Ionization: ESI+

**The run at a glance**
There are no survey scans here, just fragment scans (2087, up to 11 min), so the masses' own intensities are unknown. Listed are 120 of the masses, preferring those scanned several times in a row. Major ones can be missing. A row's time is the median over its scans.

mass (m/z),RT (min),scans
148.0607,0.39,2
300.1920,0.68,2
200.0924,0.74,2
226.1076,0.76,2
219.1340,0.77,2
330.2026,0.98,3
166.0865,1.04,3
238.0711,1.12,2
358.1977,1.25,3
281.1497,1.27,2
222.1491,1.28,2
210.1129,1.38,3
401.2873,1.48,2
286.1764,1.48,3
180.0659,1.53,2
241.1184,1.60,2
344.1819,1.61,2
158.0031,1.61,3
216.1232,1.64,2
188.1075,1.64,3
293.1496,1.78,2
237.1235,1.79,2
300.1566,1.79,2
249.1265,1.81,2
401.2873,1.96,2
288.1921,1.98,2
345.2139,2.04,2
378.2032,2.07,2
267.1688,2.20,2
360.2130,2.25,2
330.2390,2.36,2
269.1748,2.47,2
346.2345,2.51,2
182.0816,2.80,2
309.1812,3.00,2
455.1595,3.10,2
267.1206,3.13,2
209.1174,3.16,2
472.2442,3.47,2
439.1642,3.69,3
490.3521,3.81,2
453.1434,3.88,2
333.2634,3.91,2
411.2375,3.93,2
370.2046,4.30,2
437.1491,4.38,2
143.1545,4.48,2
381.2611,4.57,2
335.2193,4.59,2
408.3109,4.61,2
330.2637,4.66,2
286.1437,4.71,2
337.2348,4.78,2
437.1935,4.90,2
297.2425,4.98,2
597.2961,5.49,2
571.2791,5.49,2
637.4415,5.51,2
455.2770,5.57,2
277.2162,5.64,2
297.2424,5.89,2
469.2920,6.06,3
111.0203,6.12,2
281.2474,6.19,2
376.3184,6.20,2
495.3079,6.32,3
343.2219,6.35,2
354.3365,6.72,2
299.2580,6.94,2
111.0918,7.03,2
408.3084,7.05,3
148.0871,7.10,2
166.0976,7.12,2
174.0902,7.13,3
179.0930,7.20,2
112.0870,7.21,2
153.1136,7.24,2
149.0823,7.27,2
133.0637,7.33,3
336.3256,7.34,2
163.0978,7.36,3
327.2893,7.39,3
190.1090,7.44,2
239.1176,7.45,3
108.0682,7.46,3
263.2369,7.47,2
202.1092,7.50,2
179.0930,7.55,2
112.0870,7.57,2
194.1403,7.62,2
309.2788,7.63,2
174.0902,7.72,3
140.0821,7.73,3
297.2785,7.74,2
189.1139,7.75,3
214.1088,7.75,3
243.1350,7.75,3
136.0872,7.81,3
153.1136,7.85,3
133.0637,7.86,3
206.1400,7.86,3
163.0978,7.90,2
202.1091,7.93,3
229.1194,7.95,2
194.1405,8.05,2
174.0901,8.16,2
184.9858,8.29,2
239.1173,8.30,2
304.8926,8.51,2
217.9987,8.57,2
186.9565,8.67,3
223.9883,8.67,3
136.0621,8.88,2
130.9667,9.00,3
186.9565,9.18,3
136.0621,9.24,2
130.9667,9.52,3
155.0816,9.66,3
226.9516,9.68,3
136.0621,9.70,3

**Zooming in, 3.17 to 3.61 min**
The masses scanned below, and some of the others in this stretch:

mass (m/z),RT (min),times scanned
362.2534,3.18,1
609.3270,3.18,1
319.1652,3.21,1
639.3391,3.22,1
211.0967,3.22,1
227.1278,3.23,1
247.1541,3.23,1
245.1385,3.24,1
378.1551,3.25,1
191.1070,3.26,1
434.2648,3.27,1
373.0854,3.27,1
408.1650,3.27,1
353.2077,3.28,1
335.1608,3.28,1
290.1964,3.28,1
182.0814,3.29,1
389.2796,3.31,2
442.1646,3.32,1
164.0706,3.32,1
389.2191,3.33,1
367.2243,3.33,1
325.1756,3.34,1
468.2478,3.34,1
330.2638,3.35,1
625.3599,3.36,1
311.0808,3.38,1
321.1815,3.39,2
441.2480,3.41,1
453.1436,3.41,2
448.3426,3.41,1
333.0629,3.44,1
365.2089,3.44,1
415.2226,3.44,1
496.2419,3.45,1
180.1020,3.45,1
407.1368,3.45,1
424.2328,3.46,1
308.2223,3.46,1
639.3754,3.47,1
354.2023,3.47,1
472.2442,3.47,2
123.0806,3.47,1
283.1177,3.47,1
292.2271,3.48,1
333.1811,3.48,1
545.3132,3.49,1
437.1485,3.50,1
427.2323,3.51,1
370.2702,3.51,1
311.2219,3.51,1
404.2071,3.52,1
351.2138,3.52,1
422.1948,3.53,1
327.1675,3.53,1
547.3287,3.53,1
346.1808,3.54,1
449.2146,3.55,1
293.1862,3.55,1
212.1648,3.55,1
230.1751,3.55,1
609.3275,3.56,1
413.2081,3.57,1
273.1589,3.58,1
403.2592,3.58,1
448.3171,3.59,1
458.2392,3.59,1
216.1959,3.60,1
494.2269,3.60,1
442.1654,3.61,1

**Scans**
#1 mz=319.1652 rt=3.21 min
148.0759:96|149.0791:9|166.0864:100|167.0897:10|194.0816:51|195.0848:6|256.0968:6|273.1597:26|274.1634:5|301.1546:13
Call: Ion C17H23N2O4+, likely [M+H]+ of C17H22N2O4; structure open. (p = 0.96).
Peak formulas, by exact mass:
148.0759 = C9H10NO+
166.0864 = C9H12NO2+
194.0816 = C10H12NO3+
256.0968 = C15H14NO3+
273.1597 = C16H21N2O2+ (loss of CH2O2)
301.1546 = C17H21N2O3+ (loss of H2O)

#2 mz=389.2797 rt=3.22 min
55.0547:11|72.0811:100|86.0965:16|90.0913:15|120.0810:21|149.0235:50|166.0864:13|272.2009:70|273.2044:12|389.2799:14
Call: Ion C23H37N2O3+, likely [M+H]+ of C23H36N2O3; structure open. (p = 0.73).
Chance of each structure for C23H36N2O3 [M+H]+:
o-Hydroxyfinasteride, CC(C)(CO)NC(=O)C1CCC2C3CCC4NC(=O)C=CC4(C)C3CCC12C 0.19
CC(C)C1CCC(C(=O)NC(Cc2ccccc2)C(=O)OCC(C)(C)N)CC1 (in silico) 0.06
something else 0.75
Peak formulas, by exact mass:
55.0547 = C4H7+
72.0811 = C4H10N+
86.0965 = C5H12N+
90.0913 = C4H12NO+
120.0810 = C8H10N+
149.0235 = C8H5O3+
166.0864 = C9H12NO2+
272.2009 = C18H26NO+
389.2799 = precursor

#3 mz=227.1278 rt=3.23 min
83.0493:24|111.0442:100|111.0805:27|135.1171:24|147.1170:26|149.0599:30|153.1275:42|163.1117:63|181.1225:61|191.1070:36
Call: The ion is C12H19O4+. (p = 1.00).
Peak formulas, by exact mass:
83.0493 = C5H7O+
111.0442 = C6H7O2+
111.0805 = C7H11O+
135.1171 = C10H15+ (loss of C2H4O4)
147.1170 = C11H15+ (loss of CH4O4)
149.0599 = C9H9O2+
153.1275 = C10H17O+ (loss of C2H2O3)
163.1117 = C11H15O+ (loss of CH2O2 + H2O)
181.1225 = C11H17O2+ (loss of CH2O2)
191.1070 = C12H15O2+ (loss of 2 H2O)

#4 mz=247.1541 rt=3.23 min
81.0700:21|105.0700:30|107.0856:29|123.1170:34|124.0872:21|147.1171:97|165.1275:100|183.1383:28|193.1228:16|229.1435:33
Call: Ion C12H23O5+, likely [M+H]+ of C12H22O5; structure open. (p = 0.95).
Peak formulas, by exact mass:
81.0700 = C6H9+
105.0700 = C8H9+
107.0856 = C8H11+
123.1170 = C9H15+
147.1171 = C11H15+
165.1275 = C11H17O+
183.1383 = C11H19O2+ (loss of CH2O2 + H2O)
193.1228 = C12H17O2+ (loss of 3 H2O)
229.1435 = C12H21O4+ (loss of H2O)

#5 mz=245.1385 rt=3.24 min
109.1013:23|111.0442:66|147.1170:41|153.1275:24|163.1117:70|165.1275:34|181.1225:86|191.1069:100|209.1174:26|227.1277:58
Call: Formula C12H20O5 ([M+H]+), rings plus double bonds: 3. No structure assigned.
Peak formulas, by exact mass:
109.1013 = C8H13+
111.0442 = C6H7O2+
147.1170 = C11H15+
153.1275 = C10H17O+ (loss of C2H4O4)
163.1117 = C11H15O+
165.1275 = C11H17O+ (loss of CH4O4)
181.1225 = C11H17O2+ (loss of CH2O2 + H2O)
191.1069 = C12H15O2+ (loss of 3 H2O)
209.1174 = C12H17O3+ (loss of 2 H2O)
227.1277 = C12H19O4+ (loss of H2O)

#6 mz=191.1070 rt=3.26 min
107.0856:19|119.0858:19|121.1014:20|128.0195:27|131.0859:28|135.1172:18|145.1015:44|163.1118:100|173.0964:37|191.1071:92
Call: The ion is C12H15O2+. (p = 1.00).
Peak formulas, by exact mass:
107.0856 = C8H11+ (loss of C4H4O2)
119.0858 = C9H11+ (loss of C3H4O2)
121.1014 = C9H13+ (loss of C3H2O2)
131.0859 = C10H11+ (loss of C2H4O2)
135.1172 = C10H15+ (loss of C2O2)
145.1015 = C11H13+ (loss of CH2O2)
163.1118 = C11H15O+ (loss of CO)
173.0964 = C12H13O+ (loss of H2O)
191.1071 = precursor

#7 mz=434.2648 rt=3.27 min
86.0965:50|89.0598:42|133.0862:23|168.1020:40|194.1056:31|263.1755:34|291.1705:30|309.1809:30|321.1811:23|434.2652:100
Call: The ion is C23H36N3O5+. (p = 0.98).
Peak formulas, by exact mass:
86.0965 = C5H12N+
168.1020 = C9H14NO2+
194.1056 = C10H14N2O2+•
263.1755 = C15H23N2O2+
291.1705 = C16H23N2O3+
309.1809 = C16H25N2O4+
321.1811 = C17H25N2O4+
434.2652 = precursor

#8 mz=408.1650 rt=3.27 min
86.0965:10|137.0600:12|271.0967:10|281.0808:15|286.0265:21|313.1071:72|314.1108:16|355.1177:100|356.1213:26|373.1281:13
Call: Ion C20H26NO8+, likely [M+NH4]+ of C20H22O8; structure open. (p = 0.94).
Chance of each structure for C20H22O8 [M+NH4]+:
COc1cc(CCC(=O)O)cc(-c2cc(CCC(=O)O)cc(OC)c2O)c1O 0.34
COc1ccc(-c2c(C(=O)O)cc(OC)c(OC)c2OC)c(CCC(=O)O)c1 0.05
something else 0.61
Peak formulas, by exact mass:
137.0600 = C8H9O2+
271.0967 = C16H15O4+
281.0808 = C17H13O4+
313.1071 = C18H17O5+
355.1177 = C20H19O6+ (loss of 2 H2O + NH3)
373.1281 = C20H21O7+ (loss of H2O + NH3)

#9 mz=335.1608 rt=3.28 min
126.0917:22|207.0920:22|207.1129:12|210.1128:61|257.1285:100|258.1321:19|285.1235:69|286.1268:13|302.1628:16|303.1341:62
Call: Ion C17H23N2O5+, likely [M+H]+ of C17H22N2O5; structure open. (p = 0.92).
Peak formulas, by exact mass:
126.0917 = C7H12NO+
207.0920 = C14H11N2+
207.1129 = C11H15N2O2+
210.1128 = C11H16NO3+
257.1285 = C15H17N2O2+ (loss of C2H6O3)
285.1235 = C16H17N2O3+
303.1341 = C16H19N2O4+ (loss of CH4O)

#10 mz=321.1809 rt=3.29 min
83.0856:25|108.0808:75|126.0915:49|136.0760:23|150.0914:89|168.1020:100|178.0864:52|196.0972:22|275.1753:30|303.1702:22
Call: The ion is C17H25N2O4+. (p = 1.00).
Peak formulas, by exact mass:
83.0856 = C6H11+
108.0808 = C7H10N+
126.0915 = C7H12NO+
136.0760 = C8H10NO+
150.0914 = C9H12NO+
168.1020 = C9H14NO2+
178.0864 = C10H12NO2+
196.0972 = C10H14NO3+
275.1753 = C16H23N2O2+ (loss of CH2O2)
303.1702 = C17H23N2O3+ (loss of H2O)

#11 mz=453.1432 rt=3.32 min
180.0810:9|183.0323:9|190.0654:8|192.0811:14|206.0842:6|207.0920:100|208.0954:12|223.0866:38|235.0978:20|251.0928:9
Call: Ion C22H22ClN6O3+, likely [M+H]+ of C22H21ClN6O3; structure open. (p = 0.93).
Peak formulas, by exact mass:
180.0810 = C13H10N+
183.0323 = C8H8ClN2O+
190.0654 = C14H8N+
192.0811 = C14H10N+
207.0920 = C14H11N2+
223.0866 = C14H11N2O+
235.0978 = C14H11N4+
251.0928 = C14H11N4O+

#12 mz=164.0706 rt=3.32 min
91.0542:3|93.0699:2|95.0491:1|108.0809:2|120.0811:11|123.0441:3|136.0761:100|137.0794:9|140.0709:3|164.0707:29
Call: The ion is C9H10NO2+. (p = 0.95).
Peak formulas, by exact mass:
120.0811 = C8H10N+ (loss of CO2)
136.0761 = C8H10NO+ (loss of CO)
164.0707 = precursor

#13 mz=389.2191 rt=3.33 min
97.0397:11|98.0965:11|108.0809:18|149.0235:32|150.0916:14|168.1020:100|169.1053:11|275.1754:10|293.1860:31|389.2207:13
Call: Fragments with one fitting formula: 150.0916 C9H12NO+, 108.0809 C7H10N+, 98.0965 C6H12N+, 97.0397 C4H5N2O+.

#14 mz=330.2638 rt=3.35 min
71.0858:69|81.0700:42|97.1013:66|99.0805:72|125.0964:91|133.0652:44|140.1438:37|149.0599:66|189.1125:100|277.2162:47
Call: The ion is C18H36NO4+. (p = 1.00).
Peak formulas, by exact mass:
71.0858 = C5H11+
81.0700 = C6H9+
97.1013 = C7H13+
99.0805 = C6H11O+
125.0964 = C8H13O+
133.0652 = C9H9O+
149.0599 = C9H9O2+
189.1125 = C9H17O4+
277.2162 = C18H29O2+ (loss of 2 H2O + NH3)

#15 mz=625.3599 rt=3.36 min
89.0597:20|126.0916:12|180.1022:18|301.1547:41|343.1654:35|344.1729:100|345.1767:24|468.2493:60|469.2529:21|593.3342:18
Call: Ion C34H49N4O7+, likely [M+H]+ of C34H48N4O7; structure open. (p = 0.95).
Peak formulas, by exact mass:
126.0916 = C7H12NO+
180.1022 = C10H14NO2+
301.1547 = C17H21N2O3+
343.1654 = C19H23N2O4+
344.1729 = C19H24N2O4+•
468.2493 = C26H34N3O5+
593.3342 = C33H45N4O6+ (loss of CH4O)

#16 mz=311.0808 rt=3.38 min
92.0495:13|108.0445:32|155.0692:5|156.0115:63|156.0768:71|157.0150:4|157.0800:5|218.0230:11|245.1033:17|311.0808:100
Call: Level 2: Sulfadimethoxine | C12H14N4O4S | [M+H]+ | COc1cc(NS(=O)(=O)c2ccc(N)cc2)nc(OC)n1 The isomer Sulfadoxine (COc1ncnc(NS(=O)(=O)c2ccc(N)cc2)c1OC) fits about as well.
Peak formulas, by exact mass:
92.0495 = C6H6N+
108.0445 = C6H6NO+
156.0115 = C6H6NO2S+
156.0768 = C6H10N3O2+
218.0230 = C6H8N3O4S+ (loss of C6H7N)
245.1033 = C12H13N4O2+ (loss of H2O2S)
311.0808 = precursor

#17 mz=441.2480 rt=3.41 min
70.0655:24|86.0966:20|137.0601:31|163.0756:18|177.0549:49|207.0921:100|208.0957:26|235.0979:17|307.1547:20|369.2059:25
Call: Fragments with one fitting formula: 137.0601 C8H9O2+, 86.0966 C5H12N+, 70.0655 C4H8N+.

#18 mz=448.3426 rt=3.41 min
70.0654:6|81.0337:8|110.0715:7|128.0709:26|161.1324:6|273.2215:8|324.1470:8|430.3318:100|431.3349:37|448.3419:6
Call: The ion is C27H46NO4+. (p = 1.00). Class: Steroids and steroid derivatives.
Peak formulas, by exact mass:
70.0654 = C4H8N+
81.0337 = C5H5O+
128.0709 = C6H10NO2+
161.1324 = C12H17+
273.2215 = C19H29O+
430.3318 = C27H44NO3+ (loss of H2O)
448.3419 = precursor

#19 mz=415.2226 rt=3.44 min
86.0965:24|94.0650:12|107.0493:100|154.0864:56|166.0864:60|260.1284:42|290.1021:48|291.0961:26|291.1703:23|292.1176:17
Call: Ion C23H31N2O5+, likely [M+H]+ of C23H30N2O5; structure open. (p = 0.77).
Peak formulas, by exact mass:
86.0965 = C5H12N+
94.0650 = C6H8N+
107.0493 = C7H7O+
154.0864 = C8H12NO2+
166.0864 = C9H12NO2+
260.1284 = C15H18NO3+
290.1021 = C15H16NO5+
291.1703 = C16H23N2O3+
292.1176 = C15H18NO5+

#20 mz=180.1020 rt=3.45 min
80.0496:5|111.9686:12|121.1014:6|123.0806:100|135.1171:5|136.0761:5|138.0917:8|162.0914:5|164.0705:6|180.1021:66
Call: The ion is C10H14NO2+. (p = 1.00).
Peak formulas, by exact mass:
80.0496 = C5H6N+
121.1014 = C9H13+ (loss of CHNO2)
123.0806 = C8H11O+ (loss of C2H3NO)
136.0761 = C8H10NO+ (loss of C2H4O)
138.0917 = C8H12NO+ (loss of C2H2O)
162.0914 = C10H12NO+ (loss of H2O)
164.0705 = C9H10NO2+ (loss of CH4)
180.1021 = precursor

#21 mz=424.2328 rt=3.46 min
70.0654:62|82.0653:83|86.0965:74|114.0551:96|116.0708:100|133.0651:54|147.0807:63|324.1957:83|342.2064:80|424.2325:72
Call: Ion C22H34NO7+, likely [M+H]+ of C22H33NO7; structure open. (p = 0.91).
Peak formulas, by exact mass:
70.0654 = C4H8N+
82.0653 = C5H8N+
86.0965 = C5H12N+
114.0551 = C5H8NO2+
116.0708 = C5H10NO2+
133.0651 = C9H9O+
147.0807 = C10H11O+
324.1957 = C21H26NO2+
342.2064 = C21H28NO3+
424.2325 = precursor

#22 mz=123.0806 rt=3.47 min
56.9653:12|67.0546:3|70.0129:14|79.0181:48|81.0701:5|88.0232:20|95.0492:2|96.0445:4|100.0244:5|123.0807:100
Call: The ion is C8H11O+. Possibly formed in the source. (p = 1.00).
Peak formulas, by exact mass:
67.0546 = C5H7+ (loss of C3H4O)
79.0181 = C5H3O+ (loss of C3H8)
81.0701 = C6H9+ (loss of C2H2O)
95.0492 = C6H7O+ (loss of C2H4)
123.0807 = precursor

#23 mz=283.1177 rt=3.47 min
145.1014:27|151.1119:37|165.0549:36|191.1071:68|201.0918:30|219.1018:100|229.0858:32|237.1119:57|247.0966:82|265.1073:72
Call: Best formula C14H18O6 as [M+H]+; not identified further.
Peak formulas, by exact mass:
145.1014 = C11H13+
151.1119 = C10H15O+
165.0549 = C9H9O3+
191.1071 = C12H15O2+ (loss of C2H4O4)
201.0918 = C13H13O2+
219.1018 = C13H15O3+ (loss of CH2O2 + H2O)
229.0858 = C14H13O3+ (loss of 3 H2O)
237.1119 = C13H17O4+ (loss of CH2O2)
247.0966 = C14H15O4+ (loss of 2 H2O)
265.1073 = C14H17O5+ (loss of H2O)

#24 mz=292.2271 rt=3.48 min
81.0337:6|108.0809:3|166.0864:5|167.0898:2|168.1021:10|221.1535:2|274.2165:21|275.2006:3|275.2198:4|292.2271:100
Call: Ion C18H30NO2+, likely [M+H]+ of C18H29NO2; structure open. (p = 0.78).
Peak formulas, by exact mass:
81.0337 = C5H5O+
108.0809 = C7H10N+
166.0864 = C9H12NO2+
168.1021 = C9H14NO2+
221.1535 = C14H21O2+ (loss of C4H9N)
274.2165 = C18H28NO+ (loss of H2O)
275.2006 = C18H27O2+ (loss of NH3)
292.2271 = precursor

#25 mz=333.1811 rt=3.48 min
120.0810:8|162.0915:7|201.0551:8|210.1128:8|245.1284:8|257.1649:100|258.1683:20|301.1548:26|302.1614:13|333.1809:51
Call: Ion C18H25N2O4+, likely [M+H]+ of C18H24N2O4; structure open. (p = 0.95).
Peak formulas, by exact mass:
120.0810 = C8H10N+
162.0915 = C10H12NO+
201.0551 = C12H9O3+
210.1128 = C11H16NO3+
245.1284 = C14H17N2O2+ (loss of C4H8O2)
257.1649 = C16H21N2O+ (loss of C2H4O3)
301.1548 = C17H21N2O3+ (loss of CH4O)
333.1809 = precursor

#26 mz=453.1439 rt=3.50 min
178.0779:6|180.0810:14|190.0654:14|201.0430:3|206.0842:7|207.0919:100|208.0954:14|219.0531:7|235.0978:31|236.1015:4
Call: The ion is C22H22ClN6O3+. (p = 0.93).
Peak formulas, by exact mass:
180.0810 = C13H10N+
190.0654 = C14H8N+
207.0919 = C14H11N2+
219.0531 = C8H12ClN2O3+
235.0978 = C14H11N4+

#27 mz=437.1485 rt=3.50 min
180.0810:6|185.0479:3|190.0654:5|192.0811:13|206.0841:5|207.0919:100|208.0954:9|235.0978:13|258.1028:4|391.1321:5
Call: Formula C22H21ClN6O2, ion [M+H]+. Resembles Losartan carboxylic acid (CCCCc1nc(Cl)c(C(=O)O)n1Cc1ccc(-c2ccccc2-c2nn[nH]n2)cc1) but not peak for peak; possibly an isomer.
Peak formulas, by exact mass:
180.0810 = C13H10N+
185.0479 = C8H10ClN2O+
190.0654 = C14H8N+
192.0811 = C14H10N+
207.0919 = C14H11N2+
235.0978 = C14H11N4+
258.1028 = C17H12N3+

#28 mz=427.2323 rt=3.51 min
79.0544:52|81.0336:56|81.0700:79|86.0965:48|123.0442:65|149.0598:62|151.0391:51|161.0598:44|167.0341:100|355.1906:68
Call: Fragments with one fitting formula: 123.0442 C7H7O2+, 86.0965 C5H12N+, 81.0700 C6H9+, 81.0336 C5H5O+, 79.0544 C6H7+.

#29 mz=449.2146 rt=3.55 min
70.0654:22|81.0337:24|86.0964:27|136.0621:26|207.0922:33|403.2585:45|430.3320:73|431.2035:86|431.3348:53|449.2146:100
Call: Fragments with one fitting formula: 136.0621 C5H6N5+, 86.0964 C5H12N+, 81.0337 C5H5O+, 70.0654 C4H8N+.

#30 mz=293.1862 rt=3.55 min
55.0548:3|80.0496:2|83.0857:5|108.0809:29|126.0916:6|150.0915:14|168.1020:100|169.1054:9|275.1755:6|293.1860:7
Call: The ion is C16H25N2O3+. Possibly formed in the source. (p = 0.98).
Peak formulas, by exact mass:
83.0857 = C6H11+
108.0809 = C7H10N+
126.0916 = C7H12NO+
150.0915 = C9H12NO+
168.1020 = C9H14NO2+
275.1755 = C16H23N2O2+ (loss of H2O)
293.1860 = precursor

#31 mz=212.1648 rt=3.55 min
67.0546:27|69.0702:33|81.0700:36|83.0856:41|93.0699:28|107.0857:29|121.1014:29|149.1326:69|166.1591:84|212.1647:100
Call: Level 3: related to the [M+H-H2O]+ ion of Dodecanedioic acid, O=C(O)CCCCCCCCCCC(=O)O, with +HN -O (-0.9840 Da). Ion formula C12H22NO2+. The scaffold is a hypothesis.
Peak formulas, by exact mass:
67.0546 = C5H7+
69.0702 = C5H9+
81.0700 = C6H9+
83.0856 = C6H11+
93.0699 = C7H9+
107.0857 = C8H11+
121.1014 = C9H13+ (loss of C3H9NO2)
149.1326 = C11H17+ (loss of CH5NO2)
166.1591 = C11H20N+ (loss of CH2O2)
212.1647 = precursor

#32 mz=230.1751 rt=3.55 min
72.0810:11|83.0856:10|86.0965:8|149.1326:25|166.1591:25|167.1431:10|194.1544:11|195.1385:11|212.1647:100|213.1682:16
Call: Ion C12H24NO3+, likely [M+H]+ of C12H23NO3; structure open. (p = 0.96). Class: Fatty Acyls.
Chance of each structure for C12H23NO3 [M+H]+:
12-amino-12-oxododecanoic acid, NC(=O)CCCCCCCCCCC(=O)O (in silico) 0.21
something else 0.79
Peak formulas, by exact mass:
72.0810 = C4H10N+
83.0856 = C6H11+
86.0965 = C5H12N+
149.1326 = C11H17+
166.1591 = C11H20N+ (loss of CH2O2 + H2O)
167.1431 = C11H19O+ (loss of CH5NO2)
194.1544 = C12H20NO+ (loss of 2 H2O)
195.1385 = C12H19O2+ (loss of H2O + NH3)
212.1647 = C12H22NO2+ (loss of H2O)

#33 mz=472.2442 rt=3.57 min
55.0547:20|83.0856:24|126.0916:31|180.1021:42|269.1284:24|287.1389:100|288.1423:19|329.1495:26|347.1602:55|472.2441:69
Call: Ion C25H34N3O6+, likely [M+H]+ of C25H33N3O6; structure open. (p = 0.92).
Peak formulas, by exact mass:
55.0547 = C4H7+
83.0856 = C6H11+
126.0916 = C7H12NO+
180.1021 = C10H14NO2+
269.1284 = C16H17N2O2+
287.1389 = C16H19N2O3+
329.1495 = C18H21N2O4+
347.1602 = C18H23N2O5+
472.2441 = precursor

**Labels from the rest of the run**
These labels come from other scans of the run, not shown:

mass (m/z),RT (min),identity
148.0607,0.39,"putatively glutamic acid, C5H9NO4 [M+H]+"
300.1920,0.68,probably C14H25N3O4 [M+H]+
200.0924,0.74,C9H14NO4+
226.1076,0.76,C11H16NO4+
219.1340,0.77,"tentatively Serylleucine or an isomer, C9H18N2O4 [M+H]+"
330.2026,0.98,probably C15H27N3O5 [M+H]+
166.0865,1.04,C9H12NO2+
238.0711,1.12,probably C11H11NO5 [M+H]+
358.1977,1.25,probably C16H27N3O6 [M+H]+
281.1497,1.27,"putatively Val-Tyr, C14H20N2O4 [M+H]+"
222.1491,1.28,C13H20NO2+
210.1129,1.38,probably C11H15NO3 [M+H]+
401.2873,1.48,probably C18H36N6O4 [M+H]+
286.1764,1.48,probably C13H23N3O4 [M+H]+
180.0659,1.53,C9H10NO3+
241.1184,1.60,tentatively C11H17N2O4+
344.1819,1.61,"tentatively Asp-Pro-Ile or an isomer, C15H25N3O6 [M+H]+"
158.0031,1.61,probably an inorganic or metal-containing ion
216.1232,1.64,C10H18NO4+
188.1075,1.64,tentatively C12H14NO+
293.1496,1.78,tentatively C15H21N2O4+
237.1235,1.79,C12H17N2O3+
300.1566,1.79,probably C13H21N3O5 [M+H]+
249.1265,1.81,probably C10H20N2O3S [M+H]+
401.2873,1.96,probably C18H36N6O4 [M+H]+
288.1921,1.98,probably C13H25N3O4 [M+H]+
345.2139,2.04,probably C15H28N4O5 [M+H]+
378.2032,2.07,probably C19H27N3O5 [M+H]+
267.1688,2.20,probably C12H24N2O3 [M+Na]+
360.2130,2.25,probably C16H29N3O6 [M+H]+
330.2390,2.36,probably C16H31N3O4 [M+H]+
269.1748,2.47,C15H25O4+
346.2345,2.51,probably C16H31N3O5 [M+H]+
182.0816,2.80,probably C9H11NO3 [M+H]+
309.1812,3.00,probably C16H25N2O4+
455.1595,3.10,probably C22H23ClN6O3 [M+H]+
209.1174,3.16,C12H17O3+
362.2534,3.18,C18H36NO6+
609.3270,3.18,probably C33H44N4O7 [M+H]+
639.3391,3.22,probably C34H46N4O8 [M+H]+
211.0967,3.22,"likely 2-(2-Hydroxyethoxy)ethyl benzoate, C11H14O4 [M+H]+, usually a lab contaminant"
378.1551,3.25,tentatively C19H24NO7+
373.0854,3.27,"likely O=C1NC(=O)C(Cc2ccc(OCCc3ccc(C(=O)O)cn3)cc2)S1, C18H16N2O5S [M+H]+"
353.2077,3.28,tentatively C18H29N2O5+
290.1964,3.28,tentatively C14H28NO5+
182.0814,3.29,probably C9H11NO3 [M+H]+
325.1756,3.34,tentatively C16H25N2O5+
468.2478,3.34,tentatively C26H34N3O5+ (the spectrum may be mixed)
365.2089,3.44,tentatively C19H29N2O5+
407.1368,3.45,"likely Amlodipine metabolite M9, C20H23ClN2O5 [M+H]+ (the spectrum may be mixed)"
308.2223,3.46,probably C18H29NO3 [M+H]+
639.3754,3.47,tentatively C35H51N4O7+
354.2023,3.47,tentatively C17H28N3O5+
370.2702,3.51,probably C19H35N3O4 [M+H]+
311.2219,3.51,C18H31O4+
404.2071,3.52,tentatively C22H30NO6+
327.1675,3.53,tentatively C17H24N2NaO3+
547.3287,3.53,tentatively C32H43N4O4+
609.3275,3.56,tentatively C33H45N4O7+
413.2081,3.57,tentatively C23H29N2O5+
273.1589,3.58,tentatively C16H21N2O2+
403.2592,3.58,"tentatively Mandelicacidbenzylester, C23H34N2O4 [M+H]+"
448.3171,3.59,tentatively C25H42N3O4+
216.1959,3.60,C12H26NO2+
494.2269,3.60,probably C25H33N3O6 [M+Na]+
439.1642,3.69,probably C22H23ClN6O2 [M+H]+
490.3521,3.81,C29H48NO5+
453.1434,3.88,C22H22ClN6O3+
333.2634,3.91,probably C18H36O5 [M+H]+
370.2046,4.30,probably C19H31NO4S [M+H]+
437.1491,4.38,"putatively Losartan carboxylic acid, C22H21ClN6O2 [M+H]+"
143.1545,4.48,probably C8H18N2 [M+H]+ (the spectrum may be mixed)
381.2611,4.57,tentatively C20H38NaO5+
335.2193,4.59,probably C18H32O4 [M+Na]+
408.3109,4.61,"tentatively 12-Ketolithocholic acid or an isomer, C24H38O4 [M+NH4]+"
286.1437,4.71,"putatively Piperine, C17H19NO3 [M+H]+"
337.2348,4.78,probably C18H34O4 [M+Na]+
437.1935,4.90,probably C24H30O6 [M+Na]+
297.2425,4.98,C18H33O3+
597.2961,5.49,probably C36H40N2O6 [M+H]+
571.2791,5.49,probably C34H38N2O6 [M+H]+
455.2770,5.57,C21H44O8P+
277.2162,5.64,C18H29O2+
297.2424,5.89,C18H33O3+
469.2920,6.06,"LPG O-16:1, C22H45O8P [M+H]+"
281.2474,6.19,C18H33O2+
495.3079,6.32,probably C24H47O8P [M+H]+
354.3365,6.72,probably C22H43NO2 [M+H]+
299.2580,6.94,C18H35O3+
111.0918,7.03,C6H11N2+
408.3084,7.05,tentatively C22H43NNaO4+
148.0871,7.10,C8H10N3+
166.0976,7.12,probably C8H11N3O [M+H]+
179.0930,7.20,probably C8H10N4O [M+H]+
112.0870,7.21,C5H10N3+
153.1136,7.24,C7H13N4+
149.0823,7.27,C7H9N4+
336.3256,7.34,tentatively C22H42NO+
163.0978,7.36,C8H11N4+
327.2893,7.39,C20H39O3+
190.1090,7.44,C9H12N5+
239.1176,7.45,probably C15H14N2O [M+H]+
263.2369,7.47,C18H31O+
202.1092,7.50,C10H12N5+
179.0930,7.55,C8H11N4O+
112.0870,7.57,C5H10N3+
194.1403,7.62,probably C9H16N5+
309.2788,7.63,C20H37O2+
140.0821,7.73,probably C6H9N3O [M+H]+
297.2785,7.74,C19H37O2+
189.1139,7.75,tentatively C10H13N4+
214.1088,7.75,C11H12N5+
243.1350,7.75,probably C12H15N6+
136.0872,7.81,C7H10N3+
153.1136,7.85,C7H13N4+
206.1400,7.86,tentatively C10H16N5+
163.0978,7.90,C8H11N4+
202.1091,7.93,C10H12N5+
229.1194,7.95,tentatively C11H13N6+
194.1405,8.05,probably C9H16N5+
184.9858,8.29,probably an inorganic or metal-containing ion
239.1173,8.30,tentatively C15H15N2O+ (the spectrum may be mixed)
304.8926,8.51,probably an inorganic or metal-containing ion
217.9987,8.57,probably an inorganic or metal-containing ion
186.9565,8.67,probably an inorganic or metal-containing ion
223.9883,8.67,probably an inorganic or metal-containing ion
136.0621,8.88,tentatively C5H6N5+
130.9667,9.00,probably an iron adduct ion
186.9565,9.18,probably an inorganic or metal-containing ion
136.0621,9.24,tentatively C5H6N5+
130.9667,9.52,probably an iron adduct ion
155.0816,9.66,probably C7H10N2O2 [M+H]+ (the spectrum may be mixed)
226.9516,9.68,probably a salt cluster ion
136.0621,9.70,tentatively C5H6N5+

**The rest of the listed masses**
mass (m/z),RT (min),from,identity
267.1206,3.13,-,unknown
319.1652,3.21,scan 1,probably C17H22N2O4 [M+H]+
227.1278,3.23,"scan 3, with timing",probably [M+H-H2O]+ of the molecule that gives 245.1385 (C12H20O5)
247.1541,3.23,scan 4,probably C12H22O5 [M+H]+
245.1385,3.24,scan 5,probably C12H20O5 [M+H]+
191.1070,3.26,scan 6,C12H15O2+
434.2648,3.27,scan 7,C23H36N3O5+
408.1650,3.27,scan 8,probably C20H22O8 [M+NH4]+
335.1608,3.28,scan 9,probably C17H22N2O5 [M+H]+
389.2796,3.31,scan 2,probably C23H36N2O3 [M+H]+
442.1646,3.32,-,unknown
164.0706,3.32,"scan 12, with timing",probably [M+H-H2O]+ of the molecule that gives 182.0814 (C9H11NO3)
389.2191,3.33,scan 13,unknown
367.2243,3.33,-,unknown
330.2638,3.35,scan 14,C18H36NO4+
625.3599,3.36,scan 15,probably C34H48N4O7 [M+H]+
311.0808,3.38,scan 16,"putatively Sulfadimethoxine or an isomer, C12H14N4O4S [M+H]+, often an added standard"
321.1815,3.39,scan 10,C17H25N2O4+
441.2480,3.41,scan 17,unknown
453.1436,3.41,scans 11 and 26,probably C22H21ClN6O3 [M+H]+
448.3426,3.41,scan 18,C27H46NO4+
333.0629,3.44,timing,"probably [M+Na]+ of the molecule that gives 311.0808 (putatively Sulfadimethoxine or an isomer), often an added standard"
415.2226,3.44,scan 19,probably C23H30N2O5 [M+H]+
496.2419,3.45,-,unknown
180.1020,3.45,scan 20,C10H14NO2+
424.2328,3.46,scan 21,probably C22H33NO7 [M+H]+
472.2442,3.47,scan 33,probably C25H33N3O6 [M+H]+
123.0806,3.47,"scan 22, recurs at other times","C8H11O+ (perhaps background, or a peak's tail)"
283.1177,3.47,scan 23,probably C14H18O6 [M+H]+
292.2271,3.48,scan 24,probably C18H29NO2 [M+H]+
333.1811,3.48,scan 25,probably C18H24N2O4 [M+H]+
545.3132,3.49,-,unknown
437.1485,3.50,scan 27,"tentatively Losartan carboxylic acid or an isomer, C22H21ClN6O2 [M+H]+"
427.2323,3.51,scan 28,unknown
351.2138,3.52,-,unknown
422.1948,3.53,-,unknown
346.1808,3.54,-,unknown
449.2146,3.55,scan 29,unknown
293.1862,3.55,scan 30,C16H25N2O3+
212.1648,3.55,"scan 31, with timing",probably [M+H-H2O]+ of the molecule that gives 230.1751 (C12H23NO3)
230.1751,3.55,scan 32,probably C12H23NO3 [M+H]+
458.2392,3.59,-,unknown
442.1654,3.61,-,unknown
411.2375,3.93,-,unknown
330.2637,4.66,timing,probably [M+NH4]+ of the molecule that gives 335.2193 (C18H32O4)
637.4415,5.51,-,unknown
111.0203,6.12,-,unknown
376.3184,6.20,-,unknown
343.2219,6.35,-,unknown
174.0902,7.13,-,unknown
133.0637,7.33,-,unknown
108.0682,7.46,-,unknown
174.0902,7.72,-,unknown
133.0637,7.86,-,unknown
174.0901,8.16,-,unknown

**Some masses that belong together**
- At 3.24 min, 2 masses probably come from one molecule, C12H20O5: 245.1385 [M+H]+ and 227.1278 [M+H-H2O]+.
- At 3.29 min, 2 masses probably come from one molecule, C9H11NO3: 182.0814 [M+H]+ and 164.0706 [M+H-H2O]+.
- At 3.38 min, 2 masses probably come from one molecule, putatively Sulfadimethoxine or an isomer (C12H14N4O4S), often an added standard: 311.0808 [M+H]+ and 333.0629 [M+Na]+.
- At 3.55 min, 2 masses probably come from one molecule, C12H23NO3: 230.1751 [M+H]+ and 212.1648 [M+H-H2O]+.
- At 4.59 min, 2 masses probably come from one molecule, C18H32O4: 335.2193 [M+Na]+ and 330.2637 [M+NH4]+.